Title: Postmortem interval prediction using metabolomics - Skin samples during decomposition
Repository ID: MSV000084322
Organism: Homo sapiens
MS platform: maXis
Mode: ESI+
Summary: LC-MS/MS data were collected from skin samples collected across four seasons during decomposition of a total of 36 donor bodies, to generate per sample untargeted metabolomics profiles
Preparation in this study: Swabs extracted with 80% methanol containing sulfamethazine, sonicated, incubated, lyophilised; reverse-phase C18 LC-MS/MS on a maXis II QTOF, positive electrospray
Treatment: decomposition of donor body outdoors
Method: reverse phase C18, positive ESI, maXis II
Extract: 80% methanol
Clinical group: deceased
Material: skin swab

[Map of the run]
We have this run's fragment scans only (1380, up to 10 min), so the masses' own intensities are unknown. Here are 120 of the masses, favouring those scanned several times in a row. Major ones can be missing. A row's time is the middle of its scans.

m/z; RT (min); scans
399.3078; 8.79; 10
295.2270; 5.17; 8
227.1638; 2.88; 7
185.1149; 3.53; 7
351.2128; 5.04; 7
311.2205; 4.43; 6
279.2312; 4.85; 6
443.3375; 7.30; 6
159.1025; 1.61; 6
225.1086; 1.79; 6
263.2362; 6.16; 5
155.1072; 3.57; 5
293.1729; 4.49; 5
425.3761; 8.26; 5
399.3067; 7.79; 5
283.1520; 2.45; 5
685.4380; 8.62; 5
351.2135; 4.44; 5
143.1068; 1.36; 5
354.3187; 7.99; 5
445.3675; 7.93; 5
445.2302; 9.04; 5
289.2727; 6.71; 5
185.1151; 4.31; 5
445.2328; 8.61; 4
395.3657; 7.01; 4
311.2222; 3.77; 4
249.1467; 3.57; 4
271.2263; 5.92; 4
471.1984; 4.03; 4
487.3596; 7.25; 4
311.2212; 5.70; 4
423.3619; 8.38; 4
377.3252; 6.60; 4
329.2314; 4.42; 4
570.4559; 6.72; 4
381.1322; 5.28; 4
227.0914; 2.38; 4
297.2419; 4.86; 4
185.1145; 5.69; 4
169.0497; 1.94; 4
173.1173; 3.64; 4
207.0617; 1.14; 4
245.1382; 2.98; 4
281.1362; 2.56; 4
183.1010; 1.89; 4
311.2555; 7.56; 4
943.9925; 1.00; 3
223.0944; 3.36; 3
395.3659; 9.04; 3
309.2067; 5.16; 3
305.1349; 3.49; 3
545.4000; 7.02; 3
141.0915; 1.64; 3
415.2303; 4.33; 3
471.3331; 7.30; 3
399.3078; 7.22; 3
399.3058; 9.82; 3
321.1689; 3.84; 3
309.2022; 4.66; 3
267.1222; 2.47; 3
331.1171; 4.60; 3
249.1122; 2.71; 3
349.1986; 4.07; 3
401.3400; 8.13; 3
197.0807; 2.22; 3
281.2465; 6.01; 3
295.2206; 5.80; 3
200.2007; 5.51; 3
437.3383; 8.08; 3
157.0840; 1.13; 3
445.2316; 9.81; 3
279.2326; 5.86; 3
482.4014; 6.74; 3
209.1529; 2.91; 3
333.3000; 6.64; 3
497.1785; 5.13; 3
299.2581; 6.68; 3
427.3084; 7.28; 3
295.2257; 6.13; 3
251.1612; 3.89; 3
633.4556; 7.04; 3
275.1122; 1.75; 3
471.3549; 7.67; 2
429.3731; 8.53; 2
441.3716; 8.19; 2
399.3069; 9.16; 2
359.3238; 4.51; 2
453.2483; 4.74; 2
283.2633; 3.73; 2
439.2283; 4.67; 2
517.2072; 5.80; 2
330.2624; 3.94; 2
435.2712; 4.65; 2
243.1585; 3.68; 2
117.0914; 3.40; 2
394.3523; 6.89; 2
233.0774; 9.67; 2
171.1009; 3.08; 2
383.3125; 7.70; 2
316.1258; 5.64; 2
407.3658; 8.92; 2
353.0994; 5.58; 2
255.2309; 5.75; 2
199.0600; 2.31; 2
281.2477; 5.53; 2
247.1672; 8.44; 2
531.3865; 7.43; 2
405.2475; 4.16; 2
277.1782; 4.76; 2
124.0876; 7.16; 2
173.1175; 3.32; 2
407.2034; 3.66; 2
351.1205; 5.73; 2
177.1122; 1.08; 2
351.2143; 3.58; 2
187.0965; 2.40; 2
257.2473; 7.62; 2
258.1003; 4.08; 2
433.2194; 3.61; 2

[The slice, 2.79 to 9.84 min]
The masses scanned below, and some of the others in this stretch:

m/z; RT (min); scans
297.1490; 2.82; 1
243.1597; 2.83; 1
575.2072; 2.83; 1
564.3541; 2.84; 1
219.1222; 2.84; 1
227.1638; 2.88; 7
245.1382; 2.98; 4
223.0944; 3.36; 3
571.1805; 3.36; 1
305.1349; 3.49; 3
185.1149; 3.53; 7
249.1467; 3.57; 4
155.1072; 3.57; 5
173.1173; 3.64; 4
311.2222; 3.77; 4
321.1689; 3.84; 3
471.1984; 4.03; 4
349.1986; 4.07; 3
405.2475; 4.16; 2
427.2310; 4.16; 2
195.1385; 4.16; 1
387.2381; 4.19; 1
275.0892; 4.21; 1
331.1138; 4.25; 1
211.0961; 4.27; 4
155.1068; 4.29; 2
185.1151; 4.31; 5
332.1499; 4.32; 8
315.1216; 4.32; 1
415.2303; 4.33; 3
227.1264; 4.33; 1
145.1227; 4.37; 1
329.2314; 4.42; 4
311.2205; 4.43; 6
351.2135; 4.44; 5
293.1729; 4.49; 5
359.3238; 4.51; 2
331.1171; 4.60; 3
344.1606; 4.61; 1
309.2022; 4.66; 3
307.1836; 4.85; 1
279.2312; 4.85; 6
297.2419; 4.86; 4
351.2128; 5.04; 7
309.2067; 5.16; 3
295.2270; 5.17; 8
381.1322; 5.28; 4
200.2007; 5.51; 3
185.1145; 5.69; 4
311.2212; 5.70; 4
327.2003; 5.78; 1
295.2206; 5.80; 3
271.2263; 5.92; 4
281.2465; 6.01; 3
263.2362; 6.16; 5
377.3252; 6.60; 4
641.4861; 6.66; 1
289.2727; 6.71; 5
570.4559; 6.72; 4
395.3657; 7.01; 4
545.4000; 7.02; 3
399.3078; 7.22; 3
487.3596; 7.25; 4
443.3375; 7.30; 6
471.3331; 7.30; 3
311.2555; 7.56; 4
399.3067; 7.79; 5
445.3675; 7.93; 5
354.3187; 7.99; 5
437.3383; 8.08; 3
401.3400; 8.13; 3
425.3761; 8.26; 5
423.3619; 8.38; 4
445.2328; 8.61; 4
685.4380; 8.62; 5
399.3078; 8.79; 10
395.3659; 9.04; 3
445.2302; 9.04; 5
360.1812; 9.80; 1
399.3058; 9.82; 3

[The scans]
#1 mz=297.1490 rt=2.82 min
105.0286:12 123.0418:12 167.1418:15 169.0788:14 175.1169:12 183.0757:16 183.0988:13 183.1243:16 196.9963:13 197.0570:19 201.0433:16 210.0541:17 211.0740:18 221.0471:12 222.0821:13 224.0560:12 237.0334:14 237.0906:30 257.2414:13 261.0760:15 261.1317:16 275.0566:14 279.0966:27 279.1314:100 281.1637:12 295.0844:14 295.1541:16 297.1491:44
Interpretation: Best ion formula, uncertain: C19H21O3+. A better scan would help confirm this. Some main peaks are unassigned, so the spectrum may be mixed.

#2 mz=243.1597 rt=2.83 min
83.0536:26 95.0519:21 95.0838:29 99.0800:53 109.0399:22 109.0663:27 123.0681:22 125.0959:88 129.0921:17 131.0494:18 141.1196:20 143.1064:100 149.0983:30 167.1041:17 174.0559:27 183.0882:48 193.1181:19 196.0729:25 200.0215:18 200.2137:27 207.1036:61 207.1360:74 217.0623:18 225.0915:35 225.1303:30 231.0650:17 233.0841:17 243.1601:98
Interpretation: Low-mass fragments fit 109.0663 C7H9O+. Formula candidates: C13H23O4+ 0.20.

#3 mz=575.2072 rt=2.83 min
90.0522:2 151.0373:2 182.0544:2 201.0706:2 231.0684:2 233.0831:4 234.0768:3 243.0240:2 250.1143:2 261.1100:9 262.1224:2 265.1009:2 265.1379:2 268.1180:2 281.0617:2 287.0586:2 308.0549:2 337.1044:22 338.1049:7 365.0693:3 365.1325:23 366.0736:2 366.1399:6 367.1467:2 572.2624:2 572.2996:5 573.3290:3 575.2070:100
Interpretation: Best ion formula, uncertain: C27H36NaO12+. A better scan would help confirm this.
Assigned peaks:
- m/z 201.0706 C16H9+
- m/z 233.0831 C13H13O4+
- m/z 287.0586 C8H15O11+
- m/z 337.1044 C18H18NaO5+
- m/z 365.1325 C20H22NaO5+
- m/z 575.2070 C27H36NaO12+ (precursor)

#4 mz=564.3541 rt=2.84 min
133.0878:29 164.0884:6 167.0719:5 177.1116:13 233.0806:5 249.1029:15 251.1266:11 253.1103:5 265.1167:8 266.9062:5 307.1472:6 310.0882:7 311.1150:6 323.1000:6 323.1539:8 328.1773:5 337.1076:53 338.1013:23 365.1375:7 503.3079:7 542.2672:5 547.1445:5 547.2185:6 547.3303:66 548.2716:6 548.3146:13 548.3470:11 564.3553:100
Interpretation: Best ion formula, uncertain: C24H54NO13+. A better scan would help confirm this.

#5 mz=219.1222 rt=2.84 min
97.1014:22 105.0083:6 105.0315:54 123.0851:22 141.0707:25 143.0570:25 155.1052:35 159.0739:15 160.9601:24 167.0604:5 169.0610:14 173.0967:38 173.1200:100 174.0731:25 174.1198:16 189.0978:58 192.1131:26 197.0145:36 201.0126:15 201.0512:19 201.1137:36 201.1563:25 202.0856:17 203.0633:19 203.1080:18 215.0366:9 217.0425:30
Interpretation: The ion is C10H19O5+. A better scan would help confirm this. Some main peaks are unassigned, so the spectrum may be mixed.

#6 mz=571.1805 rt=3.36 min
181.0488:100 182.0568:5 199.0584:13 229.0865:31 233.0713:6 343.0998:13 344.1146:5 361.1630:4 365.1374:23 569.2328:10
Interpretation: Tentatively COc1cc(C(=O)OCC2OC(Oc3cc(O)cc(C=Cc4ccc(O)cc4)c3)C(O)C(O)C2O)cc(OC)c1O or a related isomer (C29H30O12, [M+H]+).
Assigned peaks:
- m/z 181.0488 C9H9O4+
- m/z 199.0584 C9H11O5+
- m/z 229.0865 C14H13O3+
- m/z 361.1630 C20H25O6+
- m/z 365.1374 C22H21O5+
Candidates for C29H30O12 [M+H]+, with the chance of each:
- COc1cc(C(=O)OCC2OC(Oc3cc(O)cc(C=Cc4ccc(O)cc4)c3)C(O)C(O)C2O)cc(OC)c1O: 36%
- COc1cc(C(=O)OCC2OC(Oc3ccc(C=Cc4cc(O)cc(O)c4)cc3)C(O)C(O)C2O)cc(OC)c1O (in silico): 4%
- not listed: 60%

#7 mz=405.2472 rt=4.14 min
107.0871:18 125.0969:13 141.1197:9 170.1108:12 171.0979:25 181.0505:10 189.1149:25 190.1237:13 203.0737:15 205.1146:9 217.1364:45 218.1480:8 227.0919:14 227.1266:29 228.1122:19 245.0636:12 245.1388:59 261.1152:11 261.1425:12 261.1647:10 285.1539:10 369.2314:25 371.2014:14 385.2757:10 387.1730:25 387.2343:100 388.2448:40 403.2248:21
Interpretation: Best ion formula, uncertain: C20H37O8+.
Assigned peaks:
- m/z 107.0871 C8H11+
- m/z 125.0969 C8H13O+
- m/z 181.0505 C9H9O4+
- m/z 227.1266 C12H19O4+
- m/z 245.1388 C12H21O5+
- m/z 285.1539 C11H25O8+
- m/z 369.2314 C20H33O6+ loss of 2 H2O
- m/z 387.2343 C20H35O7+ loss of H2O

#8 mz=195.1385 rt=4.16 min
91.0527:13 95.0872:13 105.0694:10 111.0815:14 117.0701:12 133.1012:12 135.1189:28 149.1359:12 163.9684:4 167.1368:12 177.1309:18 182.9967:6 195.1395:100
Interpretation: Best ion formula, uncertain: C12H19O2+.

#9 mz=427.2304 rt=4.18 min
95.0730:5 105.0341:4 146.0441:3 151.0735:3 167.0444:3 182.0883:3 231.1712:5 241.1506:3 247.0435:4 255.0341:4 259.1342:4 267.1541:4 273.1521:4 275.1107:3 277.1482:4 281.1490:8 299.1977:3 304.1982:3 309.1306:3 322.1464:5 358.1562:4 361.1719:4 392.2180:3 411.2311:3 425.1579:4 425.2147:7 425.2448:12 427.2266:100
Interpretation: The ion is C20H36NaO8+. Another ion of the same compound would help confirm this.

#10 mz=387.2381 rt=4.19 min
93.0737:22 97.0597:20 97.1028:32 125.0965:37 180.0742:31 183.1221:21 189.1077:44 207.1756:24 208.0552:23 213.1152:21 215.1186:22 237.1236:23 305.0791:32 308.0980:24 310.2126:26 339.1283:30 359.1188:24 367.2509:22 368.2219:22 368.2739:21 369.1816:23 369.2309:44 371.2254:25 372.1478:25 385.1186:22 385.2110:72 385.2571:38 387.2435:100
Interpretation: Neutral losses: H2O to 369.2309, C6H12O6 to 207.1756. Low-mass fragments fit 97.1028 C7H13+.

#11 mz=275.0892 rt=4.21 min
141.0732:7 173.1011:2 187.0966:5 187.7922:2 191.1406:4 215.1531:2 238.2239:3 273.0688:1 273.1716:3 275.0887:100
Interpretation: The ion is C13H16NaO5+. Another ion of the same compound would help confirm this.

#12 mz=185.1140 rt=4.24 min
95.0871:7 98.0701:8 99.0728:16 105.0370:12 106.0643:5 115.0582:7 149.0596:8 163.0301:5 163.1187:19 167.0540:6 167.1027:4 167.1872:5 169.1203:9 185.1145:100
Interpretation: Neutral losses: H2O to 167.1027. Low-mass fragments fit 95.0871 C7H11+.

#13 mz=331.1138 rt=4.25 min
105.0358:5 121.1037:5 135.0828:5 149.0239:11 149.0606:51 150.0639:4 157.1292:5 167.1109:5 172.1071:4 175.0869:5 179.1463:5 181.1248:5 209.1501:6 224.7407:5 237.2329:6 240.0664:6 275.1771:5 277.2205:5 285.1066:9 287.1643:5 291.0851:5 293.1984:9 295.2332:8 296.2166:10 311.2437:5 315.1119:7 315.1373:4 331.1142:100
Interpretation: Best ion formula, uncertain: C18H19O6+. A better scan would help confirm this.

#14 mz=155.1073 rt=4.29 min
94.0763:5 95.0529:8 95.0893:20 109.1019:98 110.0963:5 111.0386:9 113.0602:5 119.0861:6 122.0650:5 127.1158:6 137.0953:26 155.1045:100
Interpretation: Neutral losses: CH2O2 to 109.1019. Formula candidates: C9H15O2+ 0.91. The first would be C9H14O2 as [M+H]+. If C9H15O2+: fragment formulas: 137.0953 C9H13O+, 119.0861 C9H11+, 113.0602 C6H9O2+, 109.1019 C8H13+. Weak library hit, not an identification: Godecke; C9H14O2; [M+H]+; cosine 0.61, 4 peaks.

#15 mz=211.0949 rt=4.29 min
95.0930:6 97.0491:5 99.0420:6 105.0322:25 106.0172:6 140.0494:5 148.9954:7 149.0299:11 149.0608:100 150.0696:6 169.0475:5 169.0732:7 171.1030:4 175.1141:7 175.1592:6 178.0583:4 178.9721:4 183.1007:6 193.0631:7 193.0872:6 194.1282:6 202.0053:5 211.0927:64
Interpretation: Formula candidates: C11H15O4+ 0.70. The first would be C11H14O4 as [M+H]+. If C11H15O4+: assigned product ions: 193.0872 C11H13O3+, 183.1007 C10H15O3+, 149.0608 C9H9O2+, 105.0322 C7H5O+.

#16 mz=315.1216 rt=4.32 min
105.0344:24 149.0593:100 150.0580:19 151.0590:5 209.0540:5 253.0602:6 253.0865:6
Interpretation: [M+H]+ of C18H18O5, probably Diethylene glycol dibenzoate, O=C(OCCOCCOC(=O)c1ccccc1)c1ccccc1. A better scan would help confirm this.
Assigned peaks:
- m/z 105.0344 C7H5O+ benzoyl
- m/z 149.0593 C9H9O2+
- m/z 253.0865 C16H13O3+ loss of C2H6O2
Candidates for C18H18O5 [M+H]+, with the chance of each:
- Diethylene glycol dibenzoate, O=C(OCCOCCOC(=O)c1ccccc1)c1ccccc1: 87%
- not listed: 13%

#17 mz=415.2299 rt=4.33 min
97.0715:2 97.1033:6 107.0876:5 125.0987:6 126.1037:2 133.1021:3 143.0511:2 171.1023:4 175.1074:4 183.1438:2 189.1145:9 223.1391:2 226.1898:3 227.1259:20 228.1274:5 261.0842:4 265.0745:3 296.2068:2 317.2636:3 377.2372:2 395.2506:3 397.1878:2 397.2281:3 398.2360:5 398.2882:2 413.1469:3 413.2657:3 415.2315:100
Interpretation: Best ion formula, uncertain: C21H35O8+. Another ion of the same compound would help confirm this.

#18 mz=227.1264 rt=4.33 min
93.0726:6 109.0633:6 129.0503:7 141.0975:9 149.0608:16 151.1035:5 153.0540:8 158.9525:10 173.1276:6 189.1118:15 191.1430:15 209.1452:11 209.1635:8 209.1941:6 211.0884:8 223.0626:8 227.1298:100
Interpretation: Best ion formula, uncertain: C12H19O4+. A better scan would help confirm this.

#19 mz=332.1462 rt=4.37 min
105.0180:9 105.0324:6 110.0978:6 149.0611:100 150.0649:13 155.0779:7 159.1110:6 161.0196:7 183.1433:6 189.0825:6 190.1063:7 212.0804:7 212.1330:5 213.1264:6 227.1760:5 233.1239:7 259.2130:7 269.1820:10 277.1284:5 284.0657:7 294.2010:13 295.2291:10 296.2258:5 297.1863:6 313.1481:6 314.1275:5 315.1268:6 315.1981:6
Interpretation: Best ion formula, uncertain: C18H22NO5+. A better scan would help confirm this.
Assigned peaks:
- m/z 105.0180 C3H5O4+
- m/z 105.0324 C7H5O+
- m/z 110.0978 C7H12N+
- m/z 149.0611 C9H9O2+
- m/z 190.1063 C8H16NO4+
- m/z 213.1264 C15H17O+

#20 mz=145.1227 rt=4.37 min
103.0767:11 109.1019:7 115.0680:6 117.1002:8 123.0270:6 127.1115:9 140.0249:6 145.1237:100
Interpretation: Best ion formula, uncertain: C8H17O2+.
Assigned peaks:
- m/z 103.0767 C5H11O2+ loss of C3H6
- m/z 109.1019 C8H13+ loss of 2 H2O
- m/z 127.1115 C8H15O+ loss of H2O
- m/z 145.1237 C8H17O2+ (precursor)
Candidates for C8H16O2 [M+H]+, with the chance of each:
- 2,2,3,5-tetramethyloxolan-3-ol, CC1CC(C)(O)C(C)(C)O1: 13%
- 2,2,4-trimethyloxan-3-ol, CC1CCOC(C)(C)C1O: 3%
- 2,2,3,4-tetramethyloxolan-3-ol, CC1COC(C)(C)C1(C)O: 3%
- not listed: 81%

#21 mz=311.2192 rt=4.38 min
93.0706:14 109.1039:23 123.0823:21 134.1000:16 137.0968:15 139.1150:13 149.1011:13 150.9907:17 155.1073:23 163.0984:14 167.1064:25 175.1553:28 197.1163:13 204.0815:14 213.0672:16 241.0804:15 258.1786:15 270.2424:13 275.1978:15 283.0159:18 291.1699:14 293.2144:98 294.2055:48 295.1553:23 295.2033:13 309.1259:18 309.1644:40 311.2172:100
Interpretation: Neutral losses: 2 H2O to 275.1978. Low-mass fragments fit 123.0823 C8H11O+, 93.0706 C7H9+.

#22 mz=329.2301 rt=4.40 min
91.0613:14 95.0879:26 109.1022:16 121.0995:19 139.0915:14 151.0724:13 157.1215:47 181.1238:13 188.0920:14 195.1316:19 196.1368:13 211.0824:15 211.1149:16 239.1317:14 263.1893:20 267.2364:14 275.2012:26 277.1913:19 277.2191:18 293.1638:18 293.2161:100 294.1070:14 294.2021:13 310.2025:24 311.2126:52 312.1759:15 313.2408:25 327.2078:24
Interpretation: Best ion formula, uncertain: C18H33O5+. A better scan would help confirm this. Some main peaks are unassigned, so the spectrum may be mixed.

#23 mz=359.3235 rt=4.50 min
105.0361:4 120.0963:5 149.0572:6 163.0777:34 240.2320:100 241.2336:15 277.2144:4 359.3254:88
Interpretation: Likely formula C20H43N2O3 ([M]+, ion C20H43N2O3+). A better scan would help confirm this.
Assigned peaks:
- m/z 240.2320 C15H30NO+
- m/z 359.3254 C20H43N2O3+ (precursor)
Candidates for C20H43N2O3 [M]+, with the chance of each:
- CCCCCCCCCCCC(=O)NCCC[N+](C)(C)CC(O)CO: 38%
- not listed: 62%

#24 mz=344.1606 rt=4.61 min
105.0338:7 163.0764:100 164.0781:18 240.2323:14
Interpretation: Formula candidates: C18H22N3O4+ 0.31.

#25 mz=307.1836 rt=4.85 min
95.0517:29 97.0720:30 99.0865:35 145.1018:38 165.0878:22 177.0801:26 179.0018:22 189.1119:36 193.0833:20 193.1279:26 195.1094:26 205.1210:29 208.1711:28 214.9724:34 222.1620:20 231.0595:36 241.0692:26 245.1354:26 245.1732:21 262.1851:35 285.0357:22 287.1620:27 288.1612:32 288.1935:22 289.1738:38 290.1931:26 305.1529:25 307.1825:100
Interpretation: Neutral losses: H2O to 289.1738. Low-mass fragments fit 145.1018 C11H13+.

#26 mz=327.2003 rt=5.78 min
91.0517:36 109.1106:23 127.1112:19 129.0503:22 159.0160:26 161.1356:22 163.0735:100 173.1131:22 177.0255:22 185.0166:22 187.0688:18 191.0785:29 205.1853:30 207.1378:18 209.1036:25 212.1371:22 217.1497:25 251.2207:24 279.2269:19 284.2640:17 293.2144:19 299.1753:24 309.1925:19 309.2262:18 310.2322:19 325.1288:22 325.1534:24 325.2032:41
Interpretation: Neutral losses: H2O to 309.1925, H2S to 293.2144.

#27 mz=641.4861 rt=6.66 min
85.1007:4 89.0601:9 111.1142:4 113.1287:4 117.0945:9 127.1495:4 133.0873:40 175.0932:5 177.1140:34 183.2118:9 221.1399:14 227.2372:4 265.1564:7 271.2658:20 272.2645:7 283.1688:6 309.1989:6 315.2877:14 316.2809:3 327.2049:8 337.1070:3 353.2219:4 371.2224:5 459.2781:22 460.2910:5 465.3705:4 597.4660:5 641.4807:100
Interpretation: Likely formula C33H68O11 ([M+H]+, ion C33H69O11+). Class: Organooxygen compounds.
Assigned peaks:
- m/z 85.1007 C6H13+
- m/z 89.0601 C4H9O2+
- m/z 127.1495 C9H19+
- m/z 133.0873 C6H13O3+
- m/z 177.1140 C8H17O4+
- m/z 183.2118 C13H27+
- m/z 221.1399 C10H21O5+
- m/z 227.2372 C15H31O+
- m/z 265.1564 C19H21O+
- m/z 271.2658 C17H35O2+
- m/z 283.1688 C19H23O2+
- m/z 315.2877 C19H39O3+
- m/z 327.2049 C14H31O8+
- m/z 459.2781 C20H43O11+
- m/z 641.4807 C33H69O11+ (precursor)
Candidates for C33H68O11 [M+H]+, with the chance of each:
- C13-Alcohol-10-ethoxylate, CCCCCCCCCCCCCOCCOCCOCCOCCOCCOCCOCCOCCOCCOCCO: 17%
- CC(C)CCCCCCCCCCOCCOCCOCCOCCOCCOCCOCCOCCOCCOCCO: 5%
- not listed: 78%

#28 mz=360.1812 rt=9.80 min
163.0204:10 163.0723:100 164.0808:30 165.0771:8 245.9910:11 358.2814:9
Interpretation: The ion is C20H26NO5+. A better scan would help confirm this. Some main peaks are unassigned, so the spectrum may be mixed.

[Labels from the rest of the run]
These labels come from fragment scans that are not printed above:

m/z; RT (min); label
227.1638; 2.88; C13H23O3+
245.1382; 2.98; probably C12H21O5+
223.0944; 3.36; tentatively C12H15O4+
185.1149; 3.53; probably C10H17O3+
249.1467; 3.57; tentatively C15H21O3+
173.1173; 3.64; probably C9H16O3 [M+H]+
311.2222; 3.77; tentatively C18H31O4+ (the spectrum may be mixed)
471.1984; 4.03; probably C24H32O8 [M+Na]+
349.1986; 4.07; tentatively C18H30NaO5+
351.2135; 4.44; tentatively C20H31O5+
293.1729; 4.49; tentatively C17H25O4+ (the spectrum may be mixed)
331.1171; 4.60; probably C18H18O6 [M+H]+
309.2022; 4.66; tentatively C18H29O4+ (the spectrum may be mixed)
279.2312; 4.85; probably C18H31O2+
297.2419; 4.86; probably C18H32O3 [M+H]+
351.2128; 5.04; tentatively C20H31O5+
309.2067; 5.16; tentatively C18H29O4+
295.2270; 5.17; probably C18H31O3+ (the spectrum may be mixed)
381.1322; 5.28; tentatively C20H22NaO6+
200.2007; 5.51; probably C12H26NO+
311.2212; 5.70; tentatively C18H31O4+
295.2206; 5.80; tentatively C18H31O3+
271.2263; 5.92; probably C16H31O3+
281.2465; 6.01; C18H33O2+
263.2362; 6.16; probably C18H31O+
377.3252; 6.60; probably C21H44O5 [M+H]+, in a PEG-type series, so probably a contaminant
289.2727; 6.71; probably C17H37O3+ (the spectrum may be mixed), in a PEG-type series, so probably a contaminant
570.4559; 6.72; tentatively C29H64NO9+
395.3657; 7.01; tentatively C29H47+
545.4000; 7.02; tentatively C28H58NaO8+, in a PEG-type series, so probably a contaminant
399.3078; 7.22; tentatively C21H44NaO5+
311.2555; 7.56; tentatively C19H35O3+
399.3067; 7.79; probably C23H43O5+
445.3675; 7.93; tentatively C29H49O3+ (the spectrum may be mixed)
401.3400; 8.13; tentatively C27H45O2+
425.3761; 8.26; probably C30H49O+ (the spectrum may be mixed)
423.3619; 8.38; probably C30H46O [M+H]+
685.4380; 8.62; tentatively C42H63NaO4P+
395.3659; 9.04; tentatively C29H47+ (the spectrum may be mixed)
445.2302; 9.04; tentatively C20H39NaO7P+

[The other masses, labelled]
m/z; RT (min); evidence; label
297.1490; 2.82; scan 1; tentatively C19H21O3+ (the spectrum may be mixed)
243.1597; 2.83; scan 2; no label
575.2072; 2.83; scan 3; tentatively C27H36NaO12+
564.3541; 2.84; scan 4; tentatively C24H54NO13+
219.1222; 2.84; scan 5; probably C10H19O5+ (the spectrum may be mixed)
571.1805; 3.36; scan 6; tentatively COc1cc(C(=O)OCC2OC(Oc3cc(O)cc(C=Cc4ccc(O)cc4)c3)C(O)C(O)C2O)cc(OC)c1O or an isomer, C29H30O12 [M+H]+
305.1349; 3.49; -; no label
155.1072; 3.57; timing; probably [M+H-H2O]+ of the molecule that gives 173.1173 (C9H16O3)
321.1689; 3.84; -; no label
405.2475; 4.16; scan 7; tentatively C20H37O8+
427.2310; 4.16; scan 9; probably C20H36NaO8+
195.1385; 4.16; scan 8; tentatively C12H19O2+
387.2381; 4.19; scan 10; no label
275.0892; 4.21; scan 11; probably C13H16NaO5+
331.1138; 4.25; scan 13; tentatively C18H19O6+
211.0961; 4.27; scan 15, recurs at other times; no label (perhaps background, or a peak's tail)
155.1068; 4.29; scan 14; no label
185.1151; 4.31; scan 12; no label
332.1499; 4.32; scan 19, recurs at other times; tentatively C18H22NO5+ (perhaps background, or a peak's tail)
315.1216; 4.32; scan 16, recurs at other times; likely Diethylene glycol dibenzoate, C18H18O5 [M+H]+, usually a lab contaminant (perhaps background, or a peak's tail)
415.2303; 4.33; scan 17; tentatively C21H35O8+
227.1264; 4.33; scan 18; tentatively C12H19O4+
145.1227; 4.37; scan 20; tentatively C8H17O2+
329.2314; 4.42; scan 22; tentatively C18H33O5+ (the spectrum may be mixed)
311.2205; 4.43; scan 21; no label
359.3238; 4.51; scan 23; probably C20H43N2O3 [M]+
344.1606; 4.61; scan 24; no label
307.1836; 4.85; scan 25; no label
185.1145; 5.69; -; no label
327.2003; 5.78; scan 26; no label
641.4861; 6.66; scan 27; probably C33H68O11 [M+H]+, in a PEG-type series, so probably a contaminant
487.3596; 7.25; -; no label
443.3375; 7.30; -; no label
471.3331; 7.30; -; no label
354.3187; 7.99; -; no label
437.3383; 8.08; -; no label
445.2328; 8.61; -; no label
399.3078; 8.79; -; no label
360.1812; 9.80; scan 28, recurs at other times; probably C20H26NO5+ (the spectrum may be mixed) (perhaps background, or a peak's tail)
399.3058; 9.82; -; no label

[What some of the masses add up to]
- At 3.64 min, 2 masses probably come from one molecule, C9H16O3: 173.1173 [M+H]+ and 155.1072 [M+H-H2O]+.